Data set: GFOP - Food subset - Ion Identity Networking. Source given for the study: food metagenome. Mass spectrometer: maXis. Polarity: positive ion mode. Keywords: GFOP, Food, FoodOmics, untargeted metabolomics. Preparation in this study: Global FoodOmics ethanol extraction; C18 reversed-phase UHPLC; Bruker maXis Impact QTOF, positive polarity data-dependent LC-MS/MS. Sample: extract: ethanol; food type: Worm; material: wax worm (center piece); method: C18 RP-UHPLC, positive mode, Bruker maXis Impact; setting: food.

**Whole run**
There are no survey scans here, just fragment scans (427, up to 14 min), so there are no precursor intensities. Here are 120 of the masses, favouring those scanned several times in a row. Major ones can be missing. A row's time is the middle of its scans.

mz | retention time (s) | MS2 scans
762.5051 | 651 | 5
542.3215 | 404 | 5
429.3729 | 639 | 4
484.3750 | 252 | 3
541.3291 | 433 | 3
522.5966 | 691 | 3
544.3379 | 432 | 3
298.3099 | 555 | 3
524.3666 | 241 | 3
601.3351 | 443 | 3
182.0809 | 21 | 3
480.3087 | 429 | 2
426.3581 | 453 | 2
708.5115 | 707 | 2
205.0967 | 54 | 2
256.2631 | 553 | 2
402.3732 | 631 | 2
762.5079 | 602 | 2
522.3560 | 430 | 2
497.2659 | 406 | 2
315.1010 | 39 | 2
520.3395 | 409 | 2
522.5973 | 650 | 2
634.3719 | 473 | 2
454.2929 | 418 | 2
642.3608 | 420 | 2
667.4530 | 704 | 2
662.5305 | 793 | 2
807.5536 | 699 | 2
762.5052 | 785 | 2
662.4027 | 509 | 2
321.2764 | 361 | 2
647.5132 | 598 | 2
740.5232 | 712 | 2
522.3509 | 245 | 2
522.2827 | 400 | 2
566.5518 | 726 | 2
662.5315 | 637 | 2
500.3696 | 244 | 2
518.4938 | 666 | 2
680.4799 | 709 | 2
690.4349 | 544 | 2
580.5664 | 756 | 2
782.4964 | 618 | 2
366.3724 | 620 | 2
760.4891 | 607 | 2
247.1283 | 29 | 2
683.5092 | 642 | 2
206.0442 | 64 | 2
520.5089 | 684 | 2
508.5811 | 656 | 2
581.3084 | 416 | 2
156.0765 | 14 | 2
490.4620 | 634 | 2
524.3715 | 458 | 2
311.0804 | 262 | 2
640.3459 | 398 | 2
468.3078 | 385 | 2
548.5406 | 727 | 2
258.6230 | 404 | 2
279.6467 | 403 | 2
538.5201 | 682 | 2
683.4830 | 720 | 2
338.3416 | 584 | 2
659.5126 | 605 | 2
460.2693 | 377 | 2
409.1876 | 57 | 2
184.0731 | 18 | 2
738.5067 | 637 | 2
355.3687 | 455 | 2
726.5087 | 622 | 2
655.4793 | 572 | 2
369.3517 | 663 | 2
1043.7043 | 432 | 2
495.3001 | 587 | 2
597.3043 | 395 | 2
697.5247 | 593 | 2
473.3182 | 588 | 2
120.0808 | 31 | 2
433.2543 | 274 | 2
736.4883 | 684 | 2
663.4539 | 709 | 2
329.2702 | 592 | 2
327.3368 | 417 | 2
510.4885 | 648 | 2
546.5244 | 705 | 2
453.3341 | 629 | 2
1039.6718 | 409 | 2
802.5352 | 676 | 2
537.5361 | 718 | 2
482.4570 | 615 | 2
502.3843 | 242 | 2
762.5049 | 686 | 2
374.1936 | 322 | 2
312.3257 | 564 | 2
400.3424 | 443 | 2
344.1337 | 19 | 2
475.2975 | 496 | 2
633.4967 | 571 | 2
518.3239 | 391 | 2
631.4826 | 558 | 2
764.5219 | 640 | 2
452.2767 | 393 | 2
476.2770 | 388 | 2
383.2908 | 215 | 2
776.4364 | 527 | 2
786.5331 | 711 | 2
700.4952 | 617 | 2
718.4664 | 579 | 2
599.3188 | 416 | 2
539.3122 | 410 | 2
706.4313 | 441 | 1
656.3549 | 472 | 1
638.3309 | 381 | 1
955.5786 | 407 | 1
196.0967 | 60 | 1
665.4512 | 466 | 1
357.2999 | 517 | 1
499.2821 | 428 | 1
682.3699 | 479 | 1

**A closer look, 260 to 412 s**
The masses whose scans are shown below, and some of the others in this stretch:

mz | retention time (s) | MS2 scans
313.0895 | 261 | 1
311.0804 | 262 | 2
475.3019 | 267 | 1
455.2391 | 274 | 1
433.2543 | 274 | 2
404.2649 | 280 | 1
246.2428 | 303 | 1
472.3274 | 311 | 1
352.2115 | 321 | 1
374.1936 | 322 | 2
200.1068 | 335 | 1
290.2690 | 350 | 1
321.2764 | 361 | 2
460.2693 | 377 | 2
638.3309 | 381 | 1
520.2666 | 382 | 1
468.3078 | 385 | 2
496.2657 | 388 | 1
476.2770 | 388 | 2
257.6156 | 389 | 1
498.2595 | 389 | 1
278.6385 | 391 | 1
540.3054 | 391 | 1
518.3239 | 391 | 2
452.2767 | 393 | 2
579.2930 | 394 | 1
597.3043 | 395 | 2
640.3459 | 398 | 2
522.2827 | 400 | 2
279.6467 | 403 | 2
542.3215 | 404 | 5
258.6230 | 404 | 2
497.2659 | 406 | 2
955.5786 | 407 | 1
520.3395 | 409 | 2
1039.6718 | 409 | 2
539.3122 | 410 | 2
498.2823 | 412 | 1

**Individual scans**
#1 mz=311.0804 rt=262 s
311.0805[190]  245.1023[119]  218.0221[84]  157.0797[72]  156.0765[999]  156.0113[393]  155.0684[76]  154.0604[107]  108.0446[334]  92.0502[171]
Likely Sulfadimethoxine, COc1cc(NS(=O)(=O)c2ccc(N)cc2)nc(OC)n1 (C12H14N4O4S, [M+H]+). (p = 0.79).
Fragment ions: m/z 311.0805 precursor | m/z 156.0765 C6H10N3O2+ from *Nc1cc(OC)nc(OC)n1 | m/z 156.0113 C6H6NO2S+ from *S(=O)(=O)c1ccc(N)cc1 | m/z 154.0604 C6H8N3O2+ from *Nc1cc(OC)nc(OC)n1 | m/z 108.0446 C6H6NO+ | m/z 92.0502 C6H6N+ from *c1ccc(N)cc1
Ranked candidates for C12H14N4O4S [M+H]+: Sulfadimethoxine, COc1cc(NS(=O)(=O)c2ccc(N)cc2)nc(OC)n1, p=0.79 | sulphamoprine, COc1cc(OC)nc(NS(=O)(=O)c2ccc(N)cc2)n1, p=0.09 | Sulfadoxine, COc1ncnc(NS(=O)(=O)c2ccc(N)cc2)c1OC, p=0.05 | something else, p=0.07

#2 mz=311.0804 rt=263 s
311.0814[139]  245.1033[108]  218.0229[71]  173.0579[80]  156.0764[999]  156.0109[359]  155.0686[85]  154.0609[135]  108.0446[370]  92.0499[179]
Likely Sulfadimethoxine, COc1cc(NS(=O)(=O)c2ccc(N)cc2)nc(OC)n1 (C12H14N4O4S, [M+H]+). (p = 0.79).
Fragment ions: m/z 311.0814 precursor | m/z 245.1033 C12H13N4O2+ loss of H2O2S | m/z 218.0229 C6H8N3O4S+ from *S(=O)(=O)Nc1cc(OC)nc(OC)n1 | m/z 156.0764 C6H10N3O2+ from *Nc1cc(OC)nc(OC)n1 | m/z 156.0109 C6H6NO2S+ from *S(=O)(=O)c1ccc(N)cc1 | m/z 154.0609 C6H8N3O2+ from *Nc1cc(OC)nc(OC)n1 | m/z 108.0446 C6H6NO+ | m/z 92.0499 C6H6N+ from *c1ccc(N)cc1
Ranked candidates for C12H14N4O4S [M+H]+: Sulfadimethoxine, COc1cc(NS(=O)(=O)c2ccc(N)cc2)nc(OC)n1, p=0.79 | sulphamoprine, COc1cc(OC)nc(NS(=O)(=O)c2ccc(N)cc2)n1, p=0.09 | Sulfadoxine, COc1ncnc(NS(=O)(=O)c2ccc(N)cc2)c1OC, p=0.05 | something else, p=0.07

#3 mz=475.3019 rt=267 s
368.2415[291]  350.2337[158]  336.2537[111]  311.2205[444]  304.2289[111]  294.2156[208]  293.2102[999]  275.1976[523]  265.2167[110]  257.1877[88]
Unknown.

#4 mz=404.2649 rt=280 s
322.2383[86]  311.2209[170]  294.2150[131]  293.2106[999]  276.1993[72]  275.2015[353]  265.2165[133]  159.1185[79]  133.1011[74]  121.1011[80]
Best ion formula, uncertain: C20H38NO7+. (p = 0.87).
Fragment ions: m/z 322.2383 C19H32NO3+ | m/z 311.2209 C18H31O4+ loss of C2H7NO3 | m/z 293.2106 C18H29O3+ | m/z 275.2015 C18H27O2+ | m/z 265.2165 C17H29O2+ | m/z 133.1011 C10H13+ | m/z 121.1011 C9H13+

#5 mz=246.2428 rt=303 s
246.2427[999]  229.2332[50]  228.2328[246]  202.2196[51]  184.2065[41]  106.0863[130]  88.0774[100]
Composition C14H32NO2+; not identified further. (p = 1.00).
Fragment ions: m/z 246.2427 precursor | m/z 228.2328 C14H30NO+ loss of H2O | m/z 184.2065 C12H26N+ loss of C2H6O2

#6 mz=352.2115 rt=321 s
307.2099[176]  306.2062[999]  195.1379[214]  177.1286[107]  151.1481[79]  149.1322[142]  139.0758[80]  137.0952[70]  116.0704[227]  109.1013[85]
Ion C19H30NO5+, likely [M+H]+ of C19H29NO5; structure open. (p = 0.89). Class: Carboxylic acids and derivatives.
Fragment ions: m/z 306.2062 C18H28NO3+ loss of CH2O2 | m/z 195.1379 C12H19O2+ | m/z 151.1481 C11H19+ | m/z 149.1322 C11H17+ | m/z 139.0758 C8H11O2+ | m/z 116.0704 C5H10NO2+ | m/z 109.1013 C8H13+

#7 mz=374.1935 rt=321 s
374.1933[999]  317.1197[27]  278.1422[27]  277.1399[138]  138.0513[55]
Appears at about the same time as scan 6, and together they fit one molecule, C19H29NO5, as [M+H]+ there and [M+Na]+ here. So this ion is probably C19H29NNaO5+.

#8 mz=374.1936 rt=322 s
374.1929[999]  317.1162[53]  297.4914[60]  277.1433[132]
Elutes with scan 6, and the two masses fit one molecule, C19H29NO5, as [M+H]+ there and [M+Na]+ here. So this ion is probably C19H29NNaO5+.
Fragment ions: m/z 374.1929 precursor | m/z 277.1433 C16H21O4+ loss of C3H8NNaO

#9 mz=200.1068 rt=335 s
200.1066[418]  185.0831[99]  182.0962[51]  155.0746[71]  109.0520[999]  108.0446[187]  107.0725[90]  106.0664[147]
Tentatively 3-(4-methylanilino)phenol, Cc1ccc(Nc2cccc(O)c2)cc1 or a related isomer (C13H13NO, [M+H]+). (p = 0.50). Class: Benzene and substituted derivatives.
Fragment ions: m/z 200.1066 precursor | m/z 182.0962 C13H12N+ loss of H2O | m/z 109.0520 C6H7NO+• | m/z 108.0446 C6H6NO+ loss of C7H8

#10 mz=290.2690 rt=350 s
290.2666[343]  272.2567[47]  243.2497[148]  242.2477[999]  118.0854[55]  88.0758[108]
Ion C16H36NO3+, likely [M+H]+ of C16H35NO3; structure open. (p = 0.81).
Fragment ions: m/z 290.2666 precursor | m/z 242.2477 C15H32NO+ loss of CH4O2 | m/z 118.0854 C5H12NO2+ | m/z 88.0758 C4H10NO+
Ranked candidates for C16H35NO3 [M+H]+: N,N-bis(2-hydroxyethyl)dodecan-1-amine oxide, CCCCCCCCCCCC[N+]([O-])(CCO)CCO, p=0.46 | something else, p=0.54

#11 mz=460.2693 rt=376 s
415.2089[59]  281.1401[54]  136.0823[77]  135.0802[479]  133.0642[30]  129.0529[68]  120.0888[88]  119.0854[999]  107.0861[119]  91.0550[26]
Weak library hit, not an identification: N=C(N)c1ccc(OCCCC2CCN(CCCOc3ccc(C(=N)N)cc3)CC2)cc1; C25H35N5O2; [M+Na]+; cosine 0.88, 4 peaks. Fragments with one fitting formula: 119.0854 C9H11+, 107.0861 C8H11+.

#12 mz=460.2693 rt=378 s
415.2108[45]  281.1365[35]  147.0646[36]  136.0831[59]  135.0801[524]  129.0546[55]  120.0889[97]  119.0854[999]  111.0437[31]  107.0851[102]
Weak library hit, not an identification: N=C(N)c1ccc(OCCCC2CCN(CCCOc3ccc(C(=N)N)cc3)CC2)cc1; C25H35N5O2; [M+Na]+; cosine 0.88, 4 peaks. Fragments with one fitting formula: 129.0546 C6H9O3+, 119.0854 C9H11+, 107.0851 C8H11+.

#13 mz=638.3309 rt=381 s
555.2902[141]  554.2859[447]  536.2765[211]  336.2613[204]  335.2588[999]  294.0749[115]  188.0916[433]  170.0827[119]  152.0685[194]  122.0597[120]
Tentatively Hexosyl LPE 18:3, CCC=CCC=CCC=CCCCCCCCC(=O)OC(CO)COP(=O)(O)OCCNC1OC(CO)C(O)C(O)C1O or a related isomer (C29H52NO12P, [M+H]+). (p = 0.57). Class: Glycerophospholipids.
Fragment ions: m/z 536.2765 C28H43NO7P+ | m/z 335.2588 C21H35O3+ | m/z 188.0916 C8H14NO4+ | m/z 122.0597 C7H8NO+
Ranked candidates for C29H52NO12P [M+H]+: Hexosyl LPE 18:3, CCC=CCC=CCC=CCCCCCCCC(=O)OC(CO)COP(=O)(O)OCCNC1OC(CO)C(O)C(O)C1O, p=0.19 | CCC=CCC=CCC=CCCCCCCCC(=O)OCC(O)COP(=O)(O)OCCNCC1(O)OCC(O)C(O)C1O (in silico), p=0.07 | CCC=CCC=CCC=CCCCCCCCC(=O)OC(CO)COP(=O)(O)OCCNCC1(O)OCC(O)C(O)C1O (in silico), p=0.04 | something else, p=0.70

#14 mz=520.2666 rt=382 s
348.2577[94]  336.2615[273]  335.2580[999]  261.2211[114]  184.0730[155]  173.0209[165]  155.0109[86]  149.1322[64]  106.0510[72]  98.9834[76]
Likely the lipid LPS 18:3 (C24H42NO9P, [M+H]+). (p = 0.75).
Fragment ions: m/z 335.2580 C21H35O3+ | m/z 261.2211 C18H29O+ | m/z 184.0730 C5H15NO4P+ | m/z 173.0209 C3H10O6P+ | m/z 155.0109 C3H8O5P+ | m/z 149.1322 C11H17+ | m/z 98.9834 H4O4P+

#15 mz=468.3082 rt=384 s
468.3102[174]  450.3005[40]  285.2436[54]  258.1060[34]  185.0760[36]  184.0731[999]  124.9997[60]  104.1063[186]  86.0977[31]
Level 3: LPC 14:0 | C22H46NO7P | [M+H]+. The spectrum gives chain length, not branching or attachment site.
Fragment ions: m/z 468.3102 precursor | m/z 285.2436 C17H33O3+ | m/z 184.0731 C5H15NO4P+ | m/z 124.9997 C2H6O4P+ | m/z 104.1063 C5H14NO+

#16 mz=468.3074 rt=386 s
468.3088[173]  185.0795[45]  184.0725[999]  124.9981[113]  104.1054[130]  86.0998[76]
Composition C22H47NO7P+; not identified further. (p = 0.98). Class: Glycerophospholipids. A better scan would help confirm this.
Fragment ions: m/z 468.3088 precursor | m/z 184.0725 C5H15NO4P+

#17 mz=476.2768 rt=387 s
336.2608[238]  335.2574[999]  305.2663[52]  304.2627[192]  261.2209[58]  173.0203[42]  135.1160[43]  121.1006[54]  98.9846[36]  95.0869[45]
LPE 18:3, C23H42NO7P, [M+H]+; lysophosphatidylethanolamine by its class-specific fragments.
Fragment ions: m/z 335.2574 C21H35O3+ | m/z 304.2627 C20H34NO+ | m/z 261.2209 C18H29O+ | m/z 173.0203 C3H10O6P+ | m/z 135.1160 C10H15+ | m/z 121.1006 C9H13+

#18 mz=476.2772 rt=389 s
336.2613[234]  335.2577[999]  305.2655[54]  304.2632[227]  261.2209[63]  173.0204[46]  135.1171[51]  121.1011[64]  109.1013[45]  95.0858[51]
LPE 18:3, C23H42NO7P, [M+H]+; lysophosphatidylethanolamine by its class-specific fragments. Double-bond position and branching are not determined.
Fragment ions: m/z 335.2577 C21H35O3+ | m/z 304.2632 C20H34NO+ | m/z 261.2209 C18H29O+ | m/z 173.0204 C3H10O6P+ | m/z 135.1171 C10H15+ | m/z 121.1011 C9H13+ | m/z 109.1013 C8H13+ | m/z 95.0858 C7H11+

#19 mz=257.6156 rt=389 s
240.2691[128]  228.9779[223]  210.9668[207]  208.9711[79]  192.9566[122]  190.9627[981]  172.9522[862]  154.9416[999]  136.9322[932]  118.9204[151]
Likely inorganic or metal-containing ion. (p = 0.80)

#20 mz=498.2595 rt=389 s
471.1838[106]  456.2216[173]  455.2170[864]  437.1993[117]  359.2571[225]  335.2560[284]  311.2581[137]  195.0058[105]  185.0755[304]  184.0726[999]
Appears at about the same time as scan 17, and together they fit one molecule, C23H42NO7P, as [M+H]+ there and [M+Na]+ here. The ion is then C23H42NNaO7P+.
Fragment ions: m/z 455.2170 C21H37NaO7P+ loss of C2H5N | m/z 359.2571 C21H36NaO3+ | m/z 335.2560 C19H36NaO3+ | m/z 311.2581 C19H35O3+

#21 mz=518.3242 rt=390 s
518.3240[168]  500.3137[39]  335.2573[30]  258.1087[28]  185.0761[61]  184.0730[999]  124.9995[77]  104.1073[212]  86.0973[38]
Fragments are those of a lysophosphatidylcholine. Mass fits LPC 18:3, C26H48NO7P, as [M+H]+. The chain is known only by its carbons and double bonds.
Fragment ions: m/z 518.3240 precursor | m/z 184.0730 C5H15NO4P+ | m/z 124.9995 C2H6O4P+ | m/z 104.1073 C5H14NO+

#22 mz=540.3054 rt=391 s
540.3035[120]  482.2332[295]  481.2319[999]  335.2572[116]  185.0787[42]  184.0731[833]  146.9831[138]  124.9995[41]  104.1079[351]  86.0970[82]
Elutes with scan 21, and the two masses fit one molecule, C26H48NO7P, as [M+H]+ there and [M+Na]+ here. Lipid LPC 18:3 (C26H48NO7P, [M+Na]+); chains and positions are not fixed. (p = 0.91).
Fragment ions: m/z 540.3035 precursor | m/z 481.2319 C23H39NaO7P+ loss of C3H9N | m/z 104.1079 C5H14NO+ | m/z 86.0970 C5H12N+

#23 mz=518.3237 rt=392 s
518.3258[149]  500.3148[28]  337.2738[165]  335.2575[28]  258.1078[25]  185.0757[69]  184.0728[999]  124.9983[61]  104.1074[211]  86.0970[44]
Level 3: LPC 18:3 | C26H48NO7P | [M+H]+. Double-bond position and branching are not determined.
Fragment ions: m/z 518.3258 precursor | m/z 337.2738 C21H37O3+ | m/z 184.0728 C5H15NO4P+ | m/z 104.1074 C5H14NO+ | m/z 86.0970 C5H12N+

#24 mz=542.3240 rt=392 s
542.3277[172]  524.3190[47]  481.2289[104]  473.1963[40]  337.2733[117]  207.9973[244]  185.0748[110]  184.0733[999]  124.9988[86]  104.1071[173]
Likely the lipid LPC 20:5 (C28H48NO7P, [M+H]+). (p = 0.79).
Fragment ions: m/z 542.3277 precursor | m/z 337.2733 C21H37O3+ | m/z 184.0733 C5H15NO4P+ | m/z 104.1071 C5H14NO+

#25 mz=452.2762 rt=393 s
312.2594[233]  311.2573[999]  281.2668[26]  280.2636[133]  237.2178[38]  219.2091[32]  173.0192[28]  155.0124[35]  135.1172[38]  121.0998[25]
Level 3: LPE 16:1 | C21H42NO7P | [M+H]+.
Fragment ions: m/z 311.2573 C19H35O3+ | m/z 280.2636 C18H34NO+

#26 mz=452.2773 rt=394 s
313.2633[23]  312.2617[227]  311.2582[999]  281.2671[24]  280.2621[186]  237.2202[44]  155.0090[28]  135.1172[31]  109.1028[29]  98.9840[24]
LPE 16:1, C21H42NO7P, [M+H]+; lysophosphatidylethanolamine by its class-specific fragments. The chain is known only by its carbons and double bonds.
Fragment ions: m/z 311.2582 C19H35O3+

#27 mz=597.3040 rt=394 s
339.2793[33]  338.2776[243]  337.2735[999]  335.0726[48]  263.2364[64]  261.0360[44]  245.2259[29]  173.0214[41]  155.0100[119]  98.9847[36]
Tentatively the lipid LPI 18:2 (C27H49O12P, [M+H]+). (p = 0.67).
Fragment ions: m/z 337.2735 C21H37O3+ | m/z 335.0726 C9H20O11P+ | m/z 263.2364 C18H31O+ | m/z 261.0360 C6H14O9P+ | m/z 173.0214 C3H10O6P+ | m/z 155.0100 C3H8O5P+

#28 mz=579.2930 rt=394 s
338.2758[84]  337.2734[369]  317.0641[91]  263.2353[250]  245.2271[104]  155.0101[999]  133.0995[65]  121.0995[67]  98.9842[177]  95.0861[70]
Elutes with scan 27, and the two masses fit one molecule, C27H49O12P, as [M+H]+ there and [M+H-H2O]+ here. The ion is then C27H48O11P+.
Fragment ions: m/z 337.2734 C21H37O3+ | m/z 317.0641 C9H18O10P+ | m/z 245.2271 C18H29+ | m/z 155.0101 C3H8O5P+ | m/z 98.9842 H4O4P+ | m/z 95.0861 C7H11+

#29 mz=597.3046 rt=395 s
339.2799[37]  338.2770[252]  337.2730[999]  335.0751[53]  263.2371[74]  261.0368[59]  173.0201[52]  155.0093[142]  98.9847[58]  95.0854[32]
Tentatively the lipid LPI 18:2 (C27H49O12P, [M+H]+). (p = 0.67).
Fragment ions: m/z 337.2730 C21H37O3+ | m/z 335.0751 C9H20O11P+ | m/z 263.2371 C18H31O+ | m/z 261.0368 C6H14O9P+ | m/z 98.9847 H4O4P+

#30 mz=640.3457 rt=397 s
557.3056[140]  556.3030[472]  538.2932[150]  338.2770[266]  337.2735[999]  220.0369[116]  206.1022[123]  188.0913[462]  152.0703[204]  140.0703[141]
Ion C29H55NO12P+, likely [M+H]+ of C29H54NO12P; structure open. (p = 0.98).
Fragment ions: m/z 556.3030 C28H47NO8P+ | m/z 538.2932 C28H45NO7P+ | m/z 337.2735 C21H37O3+ | m/z 220.0369 C7H11NO5P+ | m/z 206.1022 C8H16NO5+ | m/z 188.0913 C8H14NO4+ | m/z 152.0703 C8H10NO2+ | m/z 140.0703 C7H10NO2+
Ranked candidates for C29H54NO12P [M+H]+: CCCCCC=CCC=CCCCCCCCC(=O)OCC(O)COP(=O)(O)OCCNCC1(O)OCC(O)C(O)C1O, p=0.44 | CCCCCC=CCC=CCCCCCCCC(=O)OC(CO)COP(=O)(O)OCCNCC1(O)OCC(O)C(O)C1O, p=0.27 | Hexosyl LPE 18:2, CCCCCC=CCC=CCCCCCCCC(=O)OC(CO)COP(=O)(O)OCCNC1OC(CO)C(O)C(O)C1O, p=0.06 | something else, p=0.23

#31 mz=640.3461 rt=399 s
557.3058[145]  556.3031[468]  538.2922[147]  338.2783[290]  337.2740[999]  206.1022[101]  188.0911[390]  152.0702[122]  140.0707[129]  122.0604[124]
Ion C29H55NO12P+, likely [M+H]+ of C29H54NO12P; structure open. (p = 0.98).
Fragment ions: m/z 556.3031 C28H47NO8P+ | m/z 538.2922 C28H45NO7P+ | m/z 337.2740 C21H37O3+ | m/z 206.1022 C8H16NO5+ | m/z 188.0911 C8H14NO4+ | m/z 152.0702 C8H10NO2+ | m/z 140.0707 C7H10NO2+ | m/z 122.0604 C7H8NO+
Ranked candidates for C29H54NO12P [M+H]+: CCCCCC=CCC=CCCCCCCCC(=O)OCC(O)COP(=O)(O)OCCNCC1(O)OCC(O)C(O)C1O, p=0.44 | CCCCCC=CCC=CCCCCCCCC(=O)OC(CO)COP(=O)(O)OCCNCC1(O)OCC(O)C(O)C1O, p=0.27 | Hexosyl LPE 18:2, CCCCCC=CCC=CCCCCCCCC(=O)OC(CO)COP(=O)(O)OCCNC1OC(CO)C(O)C(O)C1O, p=0.06 | something else, p=0.23

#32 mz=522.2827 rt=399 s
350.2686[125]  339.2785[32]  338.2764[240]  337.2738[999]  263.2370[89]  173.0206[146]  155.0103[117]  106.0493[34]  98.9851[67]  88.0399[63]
Likely the lipid LPS 18:2 (C24H44NO9P, [M+H]+). (p = 0.72).
Fragment ions: m/z 350.2686 C21H36NO3+ | m/z 337.2738 C21H37O3+ | m/z 263.2370 C18H31O+ | m/z 173.0206 C3H10O6P+ | m/z 155.0103 C3H8O5P+ | m/z 98.9851 H4O4P+ | m/z 88.0399 C3H6NO2+

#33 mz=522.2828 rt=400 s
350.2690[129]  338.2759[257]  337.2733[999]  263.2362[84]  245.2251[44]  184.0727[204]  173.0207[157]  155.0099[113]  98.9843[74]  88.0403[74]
Likely the lipid LPS 18:2 (C24H44NO9P, [M+H]+). (p = 0.72).
Fragment ions: m/z 350.2690 C21H36NO3+ | m/z 337.2733 C21H37O3+ | m/z 263.2362 C18H31O+ | m/z 184.0727 C5H15NO4P+ | m/z 173.0207 C3H10O6P+ | m/z 155.0099 C3H8O5P+ | m/z 98.9843 H4O4P+ | m/z 88.0403 C3H6NO2+

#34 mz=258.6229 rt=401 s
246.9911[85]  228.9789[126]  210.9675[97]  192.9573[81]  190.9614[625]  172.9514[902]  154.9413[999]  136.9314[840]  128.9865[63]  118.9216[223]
Likely inorganic or metal-containing ion. (p = 0.80)

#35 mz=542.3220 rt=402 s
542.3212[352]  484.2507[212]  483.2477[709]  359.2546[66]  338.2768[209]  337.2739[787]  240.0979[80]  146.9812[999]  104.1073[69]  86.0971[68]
Ion C26H50NNaO7P+, likely [M+Na]+ of C26H50NO7P; structure open. (p = 0.99). Class: Glycerophospholipids.
Fragment ions: m/z 483.2477 C23H41NaO7P+ loss of C3H9N | m/z 359.2546 C21H36NaO3+ | m/z 337.2739 C21H37O3+ | m/z 146.9812 C2H5NaO4P+ | m/z 104.1073 C5H14NO+ | m/z 86.0971 C5H12N+

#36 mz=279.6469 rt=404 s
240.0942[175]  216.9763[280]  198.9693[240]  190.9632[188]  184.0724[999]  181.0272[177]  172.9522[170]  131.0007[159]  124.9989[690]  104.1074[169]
Unknown.

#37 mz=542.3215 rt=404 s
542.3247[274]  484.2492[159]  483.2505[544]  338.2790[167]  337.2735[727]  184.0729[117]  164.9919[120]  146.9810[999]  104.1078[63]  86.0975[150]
Ion C26H50NNaO7P+, likely [M+Na]+ of C26H50NO7P; structure open. (p = 0.99). Class: Glycerophospholipids.
Fragment ions: m/z 542.3247 precursor | m/z 483.2505 C23H41NaO7P+ loss of C3H9N | m/z 337.2735 C21H37O3+ | m/z 164.9919 C2H7NaO5P+ | m/z 146.9810 C2H5NaO4P+ | m/z 104.1078 C5H14NO+ | m/z 86.0975 C5H12N+

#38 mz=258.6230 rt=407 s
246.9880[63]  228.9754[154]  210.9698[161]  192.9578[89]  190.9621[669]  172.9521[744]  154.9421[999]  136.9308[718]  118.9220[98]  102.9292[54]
Likely inorganic or metal-containing ion. (p = 0.80)

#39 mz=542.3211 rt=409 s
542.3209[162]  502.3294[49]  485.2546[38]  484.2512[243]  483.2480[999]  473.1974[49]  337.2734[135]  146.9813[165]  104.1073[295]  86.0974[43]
Ion C26H50NNaO7P+, likely [M+Na]+ of C26H50NO7P; structure open. (p = 0.99). Class: Glycerophospholipids.
Fragment ions: m/z 483.2480 C23H41NaO7P+ loss of C3H9N | m/z 337.2734 C21H37O3+ | m/z 146.9813 C2H5NaO4P+ | m/z 104.1073 C5H14NO+ | m/z 86.0974 C5H12N+

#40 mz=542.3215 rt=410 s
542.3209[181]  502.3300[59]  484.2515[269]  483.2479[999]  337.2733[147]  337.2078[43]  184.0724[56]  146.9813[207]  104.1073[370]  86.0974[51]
Ion C26H50NNaO7P+, likely [M+Na]+ of C26H50NO7P; structure open. (p = 0.99).
Fragment ions: m/z 502.3300 C26H49NO6P+ loss of HNaO | m/z 483.2479 C23H41NaO7P+ loss of C3H9N | m/z 337.2733 C21H37O3+ | m/z 146.9813 C2H5NaO4P+ | m/z 104.1073 C5H14NO+ | m/z 86.0974 C5H12N+

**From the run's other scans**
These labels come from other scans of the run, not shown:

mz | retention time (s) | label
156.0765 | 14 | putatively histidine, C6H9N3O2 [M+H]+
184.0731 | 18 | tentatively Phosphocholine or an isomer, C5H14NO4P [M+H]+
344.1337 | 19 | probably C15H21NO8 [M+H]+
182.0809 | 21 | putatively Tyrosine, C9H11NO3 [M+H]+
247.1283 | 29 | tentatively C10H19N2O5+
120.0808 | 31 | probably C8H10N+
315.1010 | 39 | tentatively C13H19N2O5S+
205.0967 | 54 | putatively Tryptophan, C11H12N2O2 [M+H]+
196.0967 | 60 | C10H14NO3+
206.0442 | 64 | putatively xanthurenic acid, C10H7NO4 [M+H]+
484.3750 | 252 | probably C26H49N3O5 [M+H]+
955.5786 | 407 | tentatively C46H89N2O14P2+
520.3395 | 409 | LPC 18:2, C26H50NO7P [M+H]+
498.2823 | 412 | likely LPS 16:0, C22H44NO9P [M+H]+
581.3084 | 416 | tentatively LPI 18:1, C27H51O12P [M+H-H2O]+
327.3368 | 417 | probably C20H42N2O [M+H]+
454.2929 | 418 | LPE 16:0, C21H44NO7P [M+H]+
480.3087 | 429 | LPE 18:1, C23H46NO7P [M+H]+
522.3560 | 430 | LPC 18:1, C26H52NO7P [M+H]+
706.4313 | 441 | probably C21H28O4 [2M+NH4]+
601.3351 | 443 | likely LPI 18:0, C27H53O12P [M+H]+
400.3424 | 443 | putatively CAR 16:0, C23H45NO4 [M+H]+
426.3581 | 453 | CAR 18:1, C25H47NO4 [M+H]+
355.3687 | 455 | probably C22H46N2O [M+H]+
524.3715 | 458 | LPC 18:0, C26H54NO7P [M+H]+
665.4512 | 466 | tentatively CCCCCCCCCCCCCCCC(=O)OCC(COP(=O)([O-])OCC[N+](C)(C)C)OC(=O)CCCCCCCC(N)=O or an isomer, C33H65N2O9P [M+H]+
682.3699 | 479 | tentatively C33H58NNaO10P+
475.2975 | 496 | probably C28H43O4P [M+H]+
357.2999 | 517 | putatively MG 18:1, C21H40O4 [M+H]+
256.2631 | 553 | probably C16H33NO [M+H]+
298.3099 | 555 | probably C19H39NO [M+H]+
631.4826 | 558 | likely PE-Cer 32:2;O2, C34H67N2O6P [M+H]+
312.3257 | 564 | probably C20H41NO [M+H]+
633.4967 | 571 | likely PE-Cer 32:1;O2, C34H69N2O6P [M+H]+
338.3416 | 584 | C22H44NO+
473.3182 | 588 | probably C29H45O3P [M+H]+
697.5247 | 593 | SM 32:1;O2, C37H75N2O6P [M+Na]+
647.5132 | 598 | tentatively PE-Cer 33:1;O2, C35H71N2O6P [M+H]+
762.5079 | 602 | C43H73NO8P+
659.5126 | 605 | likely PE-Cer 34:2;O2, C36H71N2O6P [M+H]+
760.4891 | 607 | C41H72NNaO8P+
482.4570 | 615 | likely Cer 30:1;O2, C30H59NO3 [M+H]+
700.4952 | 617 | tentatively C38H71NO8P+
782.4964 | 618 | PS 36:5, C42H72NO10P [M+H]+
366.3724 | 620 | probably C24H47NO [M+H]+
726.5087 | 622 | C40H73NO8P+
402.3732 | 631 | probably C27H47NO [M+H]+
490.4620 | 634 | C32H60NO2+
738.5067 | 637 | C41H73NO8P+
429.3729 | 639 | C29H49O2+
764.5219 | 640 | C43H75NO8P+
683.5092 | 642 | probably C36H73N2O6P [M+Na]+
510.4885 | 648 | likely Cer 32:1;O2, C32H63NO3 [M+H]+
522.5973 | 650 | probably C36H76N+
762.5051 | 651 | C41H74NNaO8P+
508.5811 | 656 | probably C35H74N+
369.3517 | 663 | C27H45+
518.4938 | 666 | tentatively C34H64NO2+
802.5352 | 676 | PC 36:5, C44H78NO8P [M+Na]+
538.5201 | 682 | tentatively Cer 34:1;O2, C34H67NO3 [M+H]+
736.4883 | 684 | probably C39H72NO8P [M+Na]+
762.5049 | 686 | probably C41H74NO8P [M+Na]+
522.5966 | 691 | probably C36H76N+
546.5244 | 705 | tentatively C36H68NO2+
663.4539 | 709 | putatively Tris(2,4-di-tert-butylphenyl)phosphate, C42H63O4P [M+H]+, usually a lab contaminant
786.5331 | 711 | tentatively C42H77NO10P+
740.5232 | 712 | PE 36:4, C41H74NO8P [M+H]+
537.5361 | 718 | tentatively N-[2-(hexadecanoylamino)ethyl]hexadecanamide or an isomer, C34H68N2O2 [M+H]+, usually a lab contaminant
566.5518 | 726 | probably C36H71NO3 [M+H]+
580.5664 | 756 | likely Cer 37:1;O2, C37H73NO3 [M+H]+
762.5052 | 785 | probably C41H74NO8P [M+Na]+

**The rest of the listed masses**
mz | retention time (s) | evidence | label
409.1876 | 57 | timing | probably [2M+H]+ of the molecule that gives 205.0967 (putatively Tryptophan)
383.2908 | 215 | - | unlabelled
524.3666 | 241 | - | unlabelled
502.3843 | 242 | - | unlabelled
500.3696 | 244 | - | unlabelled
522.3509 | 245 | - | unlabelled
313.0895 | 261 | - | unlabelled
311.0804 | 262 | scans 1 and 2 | likely Sulfadimethoxine, C12H14N4O4S [M+H]+, often an added standard
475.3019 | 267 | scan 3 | unlabelled
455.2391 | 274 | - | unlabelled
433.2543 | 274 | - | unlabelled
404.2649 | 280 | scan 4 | tentatively C20H38NO7+
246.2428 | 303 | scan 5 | C14H32NO2+
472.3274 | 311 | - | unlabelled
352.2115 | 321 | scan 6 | probably C19H29NO5 [M+H]+
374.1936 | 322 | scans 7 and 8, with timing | probably [M+Na]+ of the molecule that gives 352.2115 (C19H29NO5)
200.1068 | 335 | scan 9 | tentatively 3-(4-methylanilino)phenol or an isomer, C13H13NO [M+H]+
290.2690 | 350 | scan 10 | probably C16H35NO3 [M+H]+
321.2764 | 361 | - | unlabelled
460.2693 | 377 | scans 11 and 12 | unlabelled
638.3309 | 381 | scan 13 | tentatively Hexosyl LPE 18:3 or an isomer, C29H52NO12P [M+H]+
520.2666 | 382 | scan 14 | likely LPS 18:3, C24H42NO9P [M+H]+
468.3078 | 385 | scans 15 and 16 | LPC 14:0, C22H46NO7P [M+H]+
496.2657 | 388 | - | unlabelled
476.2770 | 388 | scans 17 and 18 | LPE 18:3, C23H42NO7P [M+H]+
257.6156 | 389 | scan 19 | probably an inorganic or metal-containing ion
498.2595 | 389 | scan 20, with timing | probably [M+Na]+ of the molecule that gives 476.2770 (LPE 18:3)
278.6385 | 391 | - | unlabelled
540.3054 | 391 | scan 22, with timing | probably [M+Na]+ of the molecule that gives 518.3239 (LPC 18:3)
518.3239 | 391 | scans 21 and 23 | LPC 18:3, C26H48NO7P [M+H]+
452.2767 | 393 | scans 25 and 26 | LPE 16:1, C21H42NO7P [M+H]+
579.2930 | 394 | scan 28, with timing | probably [M+H-H2O]+ of the molecule that gives 597.3043 (tentatively LPI 18:2)
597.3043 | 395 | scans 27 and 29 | tentatively LPI 18:2, C27H49O12P [M+H]+
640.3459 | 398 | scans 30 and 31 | probably C29H54NO12P [M+H]+
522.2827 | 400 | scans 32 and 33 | likely LPS 18:2, C24H44NO9P [M+H]+
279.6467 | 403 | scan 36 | unlabelled
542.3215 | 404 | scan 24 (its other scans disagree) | likely LPC 20:5, C28H48NO7P [M+H]+
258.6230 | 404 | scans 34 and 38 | probably an inorganic or metal-containing ion
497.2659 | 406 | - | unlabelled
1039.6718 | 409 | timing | probably [2M+H]+ of the molecule that gives 520.3395 (LPC 18:2)
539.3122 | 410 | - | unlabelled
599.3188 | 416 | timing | probably [M+H]+ of the molecule that gives 581.3084 (tentatively LPI 18:1)
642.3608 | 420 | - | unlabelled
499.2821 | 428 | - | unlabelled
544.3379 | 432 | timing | probably [M+Na]+ of the molecule that gives 522.3560 (LPC 18:1)
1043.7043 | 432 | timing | probably [2M+H]+ of the molecule that gives 522.3560 (LPC 18:1)
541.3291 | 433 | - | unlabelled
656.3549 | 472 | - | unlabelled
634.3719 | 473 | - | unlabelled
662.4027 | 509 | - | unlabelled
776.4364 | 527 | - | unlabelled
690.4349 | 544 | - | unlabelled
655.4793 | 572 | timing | probably [M+Na]+ of the molecule that gives 633.4967 (likely PE-Cer 32:1;O2)
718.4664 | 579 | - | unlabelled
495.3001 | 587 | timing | probably [M+Na]+ of the molecule that gives 473.3182 (C29H45O3P)
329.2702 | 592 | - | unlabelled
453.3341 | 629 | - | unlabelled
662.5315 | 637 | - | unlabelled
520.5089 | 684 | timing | probably [M+H-H2O]+ of the molecule that gives 538.5201 (tentatively Cer 34:1;O2)
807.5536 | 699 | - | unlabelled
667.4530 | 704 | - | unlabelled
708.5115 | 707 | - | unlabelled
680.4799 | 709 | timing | probably [M+NH4]+ of the molecule that gives 663.4539 (putatively Tris(2,4-di-tert-butylphenyl)phosphate), usually a lab contaminant
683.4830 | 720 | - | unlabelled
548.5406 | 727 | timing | probably [M+H-H2O]+ of the molecule that gives 566.5518 (C36H71NO3)
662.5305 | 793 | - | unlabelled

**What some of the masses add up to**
- At 54 s, 2 masses probably come from one molecule, putatively Tryptophan (C11H12N2O2): 205.0967 [M+H]+ and 409.1876 [2M+H]+.
- At 321 s, 2 masses probably come from one molecule, C19H29NO5: 352.2115 [M+H]+ and 374.1936 [M+Na]+.
- At 388 s, 2 masses probably come from one molecule, LPE 18:3 (C23H42NO7P): 476.2770 [M+H]+ and 498.2595 [M+Na]+.
- At 391 s, 2 masses probably come from one molecule, LPC 18:3 (C26H48NO7P): 518.3239 [M+H]+ and 540.3054 [M+Na]+.
- At 395 s, 2 masses probably come from one molecule, tentatively LPI 18:2 (C27H49O12P): 597.3043 [M+H]+ and 579.2930 [M+H-H2O]+.
- At 409 s, 2 masses probably come from one molecule, LPC 18:2 (C26H50NO7P): 520.3395 [M+H]+ and 1039.6718 [2M+H]+.
- At 416 s, 2 masses probably come from one molecule, tentatively LPI 18:1 (C27H51O12P): 581.3084 [M+H-H2O]+ and 599.3188 [M+H]+.
- At 430 s, 3 masses probably come from one molecule, LPC 18:1 (C26H52NO7P): 522.3560 [M+H]+, 544.3379 [M+Na]+ and 1043.7043 [2M+H]+.
- At 571 s, 2 masses probably come from one molecule, likely PE-Cer 32:1;O2 (C34H69N2O6P): 633.4967 [M+H]+ and 655.4793 [M+Na]+.
- At 588 s, 2 masses probably come from one molecule, C29H45O3P: 473.3182 [M+H]+ and 495.3001 [M+Na]+.
- At 682 s, 2 masses probably come from one molecule, tentatively Cer 34:1;O2 (C34H67NO3): 538.5201 [M+H]+ and 520.5089 [M+H-H2O]+.
- At 709 s, 2 masses probably come from one molecule, putatively Tris(2,4-di-tert-butylphenyl)phosphate (C42H63O4P), usually a lab contaminant: 663.4539 [M+H]+ and 680.4799 [M+NH4]+.
- At 726 s, 2 masses probably come from one molecule, C36H71NO3: 566.5518 [M+H]+ and 548.5406 [M+H-H2O]+.